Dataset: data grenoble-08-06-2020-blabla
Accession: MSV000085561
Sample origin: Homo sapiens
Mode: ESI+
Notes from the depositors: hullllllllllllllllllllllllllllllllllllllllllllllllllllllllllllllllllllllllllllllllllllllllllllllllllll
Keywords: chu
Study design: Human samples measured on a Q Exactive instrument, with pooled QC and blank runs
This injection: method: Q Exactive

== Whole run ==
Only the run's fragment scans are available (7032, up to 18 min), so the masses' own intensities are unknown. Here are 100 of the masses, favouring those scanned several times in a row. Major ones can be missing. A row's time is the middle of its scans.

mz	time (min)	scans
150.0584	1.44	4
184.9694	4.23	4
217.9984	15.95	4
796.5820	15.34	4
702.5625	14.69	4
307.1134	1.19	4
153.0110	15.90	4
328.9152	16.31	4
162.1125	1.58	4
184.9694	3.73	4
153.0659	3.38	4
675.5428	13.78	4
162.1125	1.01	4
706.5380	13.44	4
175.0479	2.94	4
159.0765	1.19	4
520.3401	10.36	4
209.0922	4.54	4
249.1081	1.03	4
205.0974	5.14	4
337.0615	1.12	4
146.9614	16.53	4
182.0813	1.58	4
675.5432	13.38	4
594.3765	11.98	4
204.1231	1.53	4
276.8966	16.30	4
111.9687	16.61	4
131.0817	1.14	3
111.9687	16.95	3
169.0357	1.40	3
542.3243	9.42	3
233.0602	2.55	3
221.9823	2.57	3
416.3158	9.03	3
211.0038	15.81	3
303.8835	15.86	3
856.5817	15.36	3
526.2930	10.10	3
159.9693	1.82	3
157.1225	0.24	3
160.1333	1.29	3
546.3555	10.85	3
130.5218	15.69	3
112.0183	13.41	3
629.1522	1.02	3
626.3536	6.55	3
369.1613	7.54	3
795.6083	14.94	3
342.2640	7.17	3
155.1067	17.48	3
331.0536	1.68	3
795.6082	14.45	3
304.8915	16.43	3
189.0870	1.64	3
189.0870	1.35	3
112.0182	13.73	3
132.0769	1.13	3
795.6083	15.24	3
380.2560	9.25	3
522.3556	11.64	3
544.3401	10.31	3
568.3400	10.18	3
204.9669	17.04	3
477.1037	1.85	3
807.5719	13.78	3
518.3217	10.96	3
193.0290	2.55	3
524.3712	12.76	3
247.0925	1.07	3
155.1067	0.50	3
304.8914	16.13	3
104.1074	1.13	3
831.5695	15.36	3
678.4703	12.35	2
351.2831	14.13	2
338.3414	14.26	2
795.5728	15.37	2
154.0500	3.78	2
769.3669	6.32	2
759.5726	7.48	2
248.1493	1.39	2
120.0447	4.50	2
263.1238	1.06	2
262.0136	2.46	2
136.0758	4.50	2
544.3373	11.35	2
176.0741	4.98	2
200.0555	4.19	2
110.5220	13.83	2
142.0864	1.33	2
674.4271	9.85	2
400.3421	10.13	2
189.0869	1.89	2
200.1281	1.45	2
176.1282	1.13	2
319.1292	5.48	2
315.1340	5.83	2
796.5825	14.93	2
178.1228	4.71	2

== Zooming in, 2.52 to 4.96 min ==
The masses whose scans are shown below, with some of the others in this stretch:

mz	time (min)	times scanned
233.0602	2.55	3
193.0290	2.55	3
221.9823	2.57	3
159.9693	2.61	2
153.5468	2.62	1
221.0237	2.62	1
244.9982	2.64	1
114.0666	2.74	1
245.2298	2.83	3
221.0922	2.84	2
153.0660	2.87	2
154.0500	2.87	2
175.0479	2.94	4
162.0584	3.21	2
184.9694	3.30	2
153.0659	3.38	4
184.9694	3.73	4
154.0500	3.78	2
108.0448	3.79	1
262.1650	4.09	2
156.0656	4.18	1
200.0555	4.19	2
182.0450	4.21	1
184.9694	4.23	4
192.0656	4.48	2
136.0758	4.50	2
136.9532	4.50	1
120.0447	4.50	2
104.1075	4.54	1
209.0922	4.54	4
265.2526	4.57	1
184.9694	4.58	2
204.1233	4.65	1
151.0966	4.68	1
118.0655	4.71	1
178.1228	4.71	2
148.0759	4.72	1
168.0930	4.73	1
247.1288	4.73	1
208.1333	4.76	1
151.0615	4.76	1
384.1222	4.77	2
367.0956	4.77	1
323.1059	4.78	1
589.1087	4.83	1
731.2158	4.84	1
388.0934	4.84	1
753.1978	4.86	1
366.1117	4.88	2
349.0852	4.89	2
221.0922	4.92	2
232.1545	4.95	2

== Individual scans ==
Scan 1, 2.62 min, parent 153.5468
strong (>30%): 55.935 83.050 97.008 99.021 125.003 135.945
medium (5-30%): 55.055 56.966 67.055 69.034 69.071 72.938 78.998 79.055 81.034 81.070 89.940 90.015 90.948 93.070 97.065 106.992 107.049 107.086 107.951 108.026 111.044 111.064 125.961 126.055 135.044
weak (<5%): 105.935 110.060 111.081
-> No confident match or formula.

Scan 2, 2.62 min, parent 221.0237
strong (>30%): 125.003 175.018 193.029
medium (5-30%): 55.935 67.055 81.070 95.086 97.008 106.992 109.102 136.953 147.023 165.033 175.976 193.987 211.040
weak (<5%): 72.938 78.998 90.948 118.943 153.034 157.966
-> Losses from the precursor: CO to 193.029, CH2O2 to 175.018, C2H2O3 to 147.023. Small ions: 67.055 C5H7+.

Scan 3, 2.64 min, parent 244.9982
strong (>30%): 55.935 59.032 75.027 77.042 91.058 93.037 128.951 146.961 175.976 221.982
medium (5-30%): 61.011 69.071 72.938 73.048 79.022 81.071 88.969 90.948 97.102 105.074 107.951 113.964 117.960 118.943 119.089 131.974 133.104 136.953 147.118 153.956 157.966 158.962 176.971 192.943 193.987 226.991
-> Likely inorganic or metal-containing ion. (p = 0.80)

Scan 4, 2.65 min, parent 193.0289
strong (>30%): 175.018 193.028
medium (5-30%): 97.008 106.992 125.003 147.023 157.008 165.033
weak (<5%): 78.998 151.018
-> Losses from the precursor: H2O to 175.018, CH2O2 to 147.023.

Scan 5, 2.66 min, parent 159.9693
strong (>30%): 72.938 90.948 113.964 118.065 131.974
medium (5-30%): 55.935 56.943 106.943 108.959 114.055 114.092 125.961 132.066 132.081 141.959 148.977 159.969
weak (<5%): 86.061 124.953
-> Likely inorganic or metal-containing ion. (p = 0.80)

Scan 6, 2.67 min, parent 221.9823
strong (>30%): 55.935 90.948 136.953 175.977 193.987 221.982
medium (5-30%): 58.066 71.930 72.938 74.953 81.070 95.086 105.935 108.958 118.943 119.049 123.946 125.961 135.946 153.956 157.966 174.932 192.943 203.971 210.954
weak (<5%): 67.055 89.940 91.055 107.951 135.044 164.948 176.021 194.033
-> Likely inorganic or metal-containing ion. (p = 0.80)

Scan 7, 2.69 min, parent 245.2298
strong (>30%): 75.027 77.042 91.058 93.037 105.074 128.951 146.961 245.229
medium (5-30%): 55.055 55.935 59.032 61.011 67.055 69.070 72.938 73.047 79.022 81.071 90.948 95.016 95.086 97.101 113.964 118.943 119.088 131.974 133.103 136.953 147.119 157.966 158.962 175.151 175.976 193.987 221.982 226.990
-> Unassigned.

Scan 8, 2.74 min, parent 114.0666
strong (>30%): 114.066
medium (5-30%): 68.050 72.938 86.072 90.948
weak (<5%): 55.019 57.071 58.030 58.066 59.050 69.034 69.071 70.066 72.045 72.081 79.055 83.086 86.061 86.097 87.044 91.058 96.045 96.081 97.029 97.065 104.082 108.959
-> Best ion formula, uncertain: C4H8N3O+.

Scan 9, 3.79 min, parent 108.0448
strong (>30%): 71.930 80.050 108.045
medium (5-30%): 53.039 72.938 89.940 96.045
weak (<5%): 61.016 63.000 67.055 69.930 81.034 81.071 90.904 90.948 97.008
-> Ion formula C6H6NO+; adduct and structure open. This scan alone may not settle the call.

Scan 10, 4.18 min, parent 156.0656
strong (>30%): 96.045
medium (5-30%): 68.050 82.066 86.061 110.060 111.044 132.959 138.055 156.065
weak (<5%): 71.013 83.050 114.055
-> Ion formula C7H10NO3+; adduct and structure open. (p = 1.00).
Structure candidates for C7H11NO4 [M+H-H2O]+, most likely first:
  4-amino-5,6-dioxoheptanoic acid, CC(=O)C(=O)C(N)CCC(=O)O, p=17%
  CC(=O)C(=O)NCCCC(=O)O (in silico), p=3%
  other, p=80%
Peak assignments:
  68.050 C4H6N+ loss of C3H4O3
  71.013 C3H3O2+ loss of C4H7NO
  82.066 C5H8N+ loss of C2H2O3
  83.050 C5H7O+ loss of C2H3NO2
  86.061 C4H8NO+ loss of C3H2O2
  96.045 C5H6NO+ loss of C2H4O2
  110.060 C6H8NO+ loss of CH2O2
  111.044 C6H7O2+ loss of CH3NO
  114.055 C5H8NO2+ loss of C2H2O
  138.055 C7H8NO2+ loss of H2O
  156.065 precursor

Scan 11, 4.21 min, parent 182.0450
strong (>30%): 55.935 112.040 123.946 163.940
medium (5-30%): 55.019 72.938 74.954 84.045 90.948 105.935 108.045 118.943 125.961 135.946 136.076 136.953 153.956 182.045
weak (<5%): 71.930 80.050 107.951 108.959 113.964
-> Best ion formula, uncertain: C8H8NO4+. Much of the strong signal is not assigned to this ion.

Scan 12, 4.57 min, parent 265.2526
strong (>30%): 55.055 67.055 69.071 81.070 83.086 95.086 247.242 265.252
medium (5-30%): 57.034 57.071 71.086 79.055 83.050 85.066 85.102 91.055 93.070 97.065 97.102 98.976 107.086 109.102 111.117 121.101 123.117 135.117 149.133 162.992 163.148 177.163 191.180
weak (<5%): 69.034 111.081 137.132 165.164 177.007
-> Ion formula C18H33O+; adduct and structure open. (p = 1.00). Class: Fatty Acyls.
Peak assignments:
  55.055 C4H7+
  57.034 C3H5O+
  57.071 C4H9+
  67.055 C5H7+
  69.034 C4H5O+
  69.071 C5H9+
  71.086 C5H11+
  79.055 C6H7+
  81.070 C6H9+
  83.050 C5H7O+
  83.086 C6H11+
  85.066 C5H9O+
  85.102 C6H13+
  91.055 C7H7+
  93.070 C7H9+
  95.086 C7H11+
  97.065 C6H9O+
  97.102 C7H13+
  107.086 C8H11+
  109.102 C8H13+
  111.081 C7H11O+
  111.117 C8H15+
  121.101 C9H13+
  123.117 C9H15+
  135.117 C10H15+
  137.132 C10H17+
  149.133 C11H17+
  163.148 C12H19+
  165.164 C12H21+
  191.180 C14H23+ loss of C4H10O
  247.242 C18H31+ loss of H2O
  265.252 precursor

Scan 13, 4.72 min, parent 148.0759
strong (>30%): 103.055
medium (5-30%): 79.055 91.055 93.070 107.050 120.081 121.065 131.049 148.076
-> Ion formula C9H10NO+; adduct and structure open. (p = 1.00).
Peak assignments:
  79.055 C6H7+ loss of C3H3NO
  91.055 C7H7+ loss of C2H3NO
  93.070 C7H9+ loss of C2HNO
  103.055 C8H7+ loss of CH3NO
  107.050 C7H7O+ loss of C2H3N
  120.081 C8H10N+ loss of CO
  121.065 C8H9O+ loss of HCN
  131.049 C9H7O+ loss of NH3
  148.076 precursor

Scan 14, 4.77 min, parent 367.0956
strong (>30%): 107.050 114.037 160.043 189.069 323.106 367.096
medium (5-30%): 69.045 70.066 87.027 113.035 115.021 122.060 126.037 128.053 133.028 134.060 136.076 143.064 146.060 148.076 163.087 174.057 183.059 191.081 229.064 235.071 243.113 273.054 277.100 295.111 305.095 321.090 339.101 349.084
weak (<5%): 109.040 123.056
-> Likely formula C16H18N2O6S ([M+H]+, ion C16H19N2O6S+). (p = 0.94).
Peak assignments:
  69.045 C3H5N2+
  70.066 C4H8N+
  87.027 C4H7S+
  107.050 C7H7O+
  109.040 C5H5N2O+
  113.035 C4H5N2O2+
  114.037 C5H8NS+
  115.021 C5H7OS+
  122.060 C7H8NO+
  123.056 C6H7N2O+
  126.037 C6H8NS+
  128.053 C6H10NS+
  133.028 C8H5O2+
  134.060 C8H8NO+
  136.076 C8H10NO+
  143.064 C6H11N2S+
  146.060 C9H8NO+
  148.076 C9H10NO+
  160.043 C6H10NO2S+
  163.087 C9H11N2O+
  183.059 C8H11N2OS+
  189.069 C7H13N2O2S+
  191.081 C10H11N2O2+
  229.064 C9H13N2O3S+
  367.096 precursor

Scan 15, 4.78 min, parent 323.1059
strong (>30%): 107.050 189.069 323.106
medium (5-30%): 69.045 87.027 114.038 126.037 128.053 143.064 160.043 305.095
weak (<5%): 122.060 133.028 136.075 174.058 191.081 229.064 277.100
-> Likely formula C15H18N2O4S ([M+H]+, ion C15H19N2O4S+). (p = 0.97).
Peak assignments:
  69.045 C3H5N2+
  87.027 C4H7S+
  107.050 C7H7O+
  114.038 C5H8NS+
  122.060 C7H8NO+
  126.037 C6H8NS+
  128.053 C6H10NS+
  133.028 C8H5O2+
  136.075 C8H10NO+
  143.064 C6H11N2S+
  160.043 C6H10NO2S+
  189.069 C7H13N2O2S+
  191.081 C10H11N2O2+
  229.064 C9H13N2O3S+ loss of C6H6O
  323.106 precursor

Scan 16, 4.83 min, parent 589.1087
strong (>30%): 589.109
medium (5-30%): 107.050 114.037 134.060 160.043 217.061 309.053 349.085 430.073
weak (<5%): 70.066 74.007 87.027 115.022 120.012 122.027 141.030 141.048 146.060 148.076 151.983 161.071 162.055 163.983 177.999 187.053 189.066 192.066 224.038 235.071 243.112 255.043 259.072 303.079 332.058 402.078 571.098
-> Formula only (level 4): C20H19F3N8O8S, [M+H]+.
Peak assignments:
  70.066 C4H8N+
  74.007 C2H4NS+
  87.027 C4H7S+
  107.050 C7H7O+
  134.060 C8H8NO+
  187.053 C4H9F2N2O4+
  189.066 C10H9N2O2+
  571.098 C20H18F3N8O7S+ loss of H2O
  589.109 precursor

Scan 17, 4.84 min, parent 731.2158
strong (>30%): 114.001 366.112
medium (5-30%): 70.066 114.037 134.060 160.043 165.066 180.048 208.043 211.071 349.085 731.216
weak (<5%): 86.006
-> Ion formula C32H39N6O10S2+; adduct and structure open. (p = 1.00). Class: Peptidomimetics.
Peak assignments:
  70.066 C4H8N+
  86.006 C3H4NS+
  114.001 C4H4NOS+
  114.037 C5H8NS+
  134.060 C8H8NO+
  160.043 C6H10NO2S+
  165.066 C8H9N2O2+
  180.048 C9H10NOS+
  208.043 C10H10NO2S+
  731.216 precursor

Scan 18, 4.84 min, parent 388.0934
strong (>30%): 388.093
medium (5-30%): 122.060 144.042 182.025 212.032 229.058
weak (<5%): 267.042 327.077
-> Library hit: Amoxicillin; C16H19N3O5S; [M+Na]+; CC1(C)SC2C(NC(=O)C(N)c3ccc(O)cc3)C(=O)N2C1C(=O)O. Belongs to Organoheterocyclic compounds / Lactams.
Peak assignments:
  122.060 C7H8NO+ (piece *C(N)c1ccc(O)cc1)
  229.058 C10H10N2NaO3+
  267.042 C9H12N2NaO4S+
  388.093 precursor

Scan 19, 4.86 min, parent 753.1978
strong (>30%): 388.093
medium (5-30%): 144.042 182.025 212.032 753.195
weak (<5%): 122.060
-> Appears at about the same time as scan 18, and together they fit one molecule, C16H19N3O5S, as [M+Na]+ there and [2M+Na]+ here. So this ion is probably C32H38N6NaO10S2+.
Peak assignments:
  122.060 C7H8NO+
  144.042 C7H7NNaO+
  753.195 precursor

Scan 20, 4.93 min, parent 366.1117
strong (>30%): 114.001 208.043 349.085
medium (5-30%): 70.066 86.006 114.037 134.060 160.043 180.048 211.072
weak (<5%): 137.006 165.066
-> Elutes with scan 18, and the two masses fit one molecule, C16H19N3O5S, as [M+Na]+ there and [M+H]+ here. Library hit: Amoxicillin; C16H19N3O5S; [M+H]+; CC1(C)SC2C(NC(=O)C(N)c3ccc(O)cc3)C(=O)N2C1C(=O)O. (Lactams).
Peak assignments:
  70.066 C4H8N+
  86.006 C3H4NS+
  114.001 C4H4NOS+
  114.037 C5H8NS+
  134.060 C8H8NO+
  137.006 C7H5OS+
  160.043 C6H10NO2S+
  165.066 C8H9N2O2+ (piece *NC(=O)C(N)c1ccc(O)cc1)
  180.048 C9H10NOS+
  208.043 C10H10NO2S+
  211.072 C9H11N2O4+

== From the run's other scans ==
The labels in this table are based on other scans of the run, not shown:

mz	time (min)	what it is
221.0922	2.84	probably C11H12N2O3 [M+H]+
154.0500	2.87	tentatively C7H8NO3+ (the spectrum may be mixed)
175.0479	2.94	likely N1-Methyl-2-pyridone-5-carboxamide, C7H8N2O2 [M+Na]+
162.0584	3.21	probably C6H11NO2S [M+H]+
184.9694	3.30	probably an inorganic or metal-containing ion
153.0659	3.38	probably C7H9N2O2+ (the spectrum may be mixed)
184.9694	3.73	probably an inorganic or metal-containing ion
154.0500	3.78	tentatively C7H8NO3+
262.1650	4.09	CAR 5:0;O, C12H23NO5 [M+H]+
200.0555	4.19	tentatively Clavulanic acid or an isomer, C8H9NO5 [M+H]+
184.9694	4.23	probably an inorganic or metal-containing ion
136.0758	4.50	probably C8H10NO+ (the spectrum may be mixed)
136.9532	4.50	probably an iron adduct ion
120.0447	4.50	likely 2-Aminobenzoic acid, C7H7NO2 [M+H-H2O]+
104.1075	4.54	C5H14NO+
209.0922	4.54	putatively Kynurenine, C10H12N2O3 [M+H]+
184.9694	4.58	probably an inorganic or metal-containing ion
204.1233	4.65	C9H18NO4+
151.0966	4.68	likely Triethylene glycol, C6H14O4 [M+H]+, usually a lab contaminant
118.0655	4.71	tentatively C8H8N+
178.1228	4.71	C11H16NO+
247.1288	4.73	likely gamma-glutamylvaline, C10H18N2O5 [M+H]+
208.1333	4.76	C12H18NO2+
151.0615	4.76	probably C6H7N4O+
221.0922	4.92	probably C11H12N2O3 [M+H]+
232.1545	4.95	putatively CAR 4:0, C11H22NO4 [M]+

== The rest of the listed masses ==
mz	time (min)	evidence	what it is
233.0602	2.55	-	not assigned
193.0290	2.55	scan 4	not assigned
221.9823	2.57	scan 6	probably an inorganic or metal-containing ion
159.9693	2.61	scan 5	probably an inorganic or metal-containing ion
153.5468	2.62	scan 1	not assigned
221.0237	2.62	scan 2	not assigned
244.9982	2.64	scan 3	probably an inorganic or metal-containing ion
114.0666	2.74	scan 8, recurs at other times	tentatively C4H8N3O+ (perhaps background, or a peak's tail)
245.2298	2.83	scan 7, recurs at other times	not assigned (perhaps background, or a peak's tail)
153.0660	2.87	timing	probably [M+H]+ of the molecule that gives 175.0479 (likely N1-Methyl-2-pyridone-5-carboxamide)
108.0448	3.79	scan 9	probably C6H6NO+
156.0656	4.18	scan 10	C7H10NO3+
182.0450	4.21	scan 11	tentatively C8H8NO4+ (the spectrum may be mixed)
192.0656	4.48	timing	probably [M+H-NH3]+ of the molecule that gives 209.0922 (putatively Kynurenine)
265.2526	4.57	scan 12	C18H33O+
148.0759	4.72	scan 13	C9H10NO+
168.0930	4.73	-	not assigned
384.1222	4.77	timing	probably [M+NH4]+ of the molecule that gives 367.0956 (C16H18N2O6S)
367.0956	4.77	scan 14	probably C16H18N2O6S [M+H]+
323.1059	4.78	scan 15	probably C15H18N2O4S [M+H]+
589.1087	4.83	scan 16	probably C20H19F3N8O8S [M+H]+
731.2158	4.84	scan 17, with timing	probably [2M+H]+ of the molecule that gives 366.1117 (putatively Amoxicillin)
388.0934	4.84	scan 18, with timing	probably [M+Na]+ of the molecule that gives 366.1117 (putatively Amoxicillin)
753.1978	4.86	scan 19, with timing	probably [2M+Na]+ of the molecule that gives 366.1117 (putatively Amoxicillin)
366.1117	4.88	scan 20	putatively Amoxicillin, C16H19N3O5S [M+H]+
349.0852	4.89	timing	probably [M+H-NH3]+ of the molecule that gives 366.1117 (putatively Amoxicillin)

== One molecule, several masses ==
- At 2.94 min, 2 masses probably come from one molecule, likely N1-Methyl-2-pyridone-5-carboxamide (C7H8N2O2): 175.0479 [M+Na]+ and 153.0660 [M+H]+.
- At 4.54 min, 2 masses probably come from one molecule, putatively Kynurenine (C10H12N2O3): 209.0922 [M+H]+ and 192.0656 [M+H-NH3]+.
- At 4.77 min, 2 masses probably come from one molecule, C16H18N2O6S: 367.0956 [M+H]+ and 384.1222 [M+NH4]+.
- At 4.88 min, 5 masses probably come from one molecule, putatively Amoxicillin (C16H19N3O5S): 366.1117 [M+H]+, 388.0934 [M+Na]+, 731.2158 [2M+H]+, 753.1978 [2M+Na]+ and 349.0852 [M+H-NH3]+.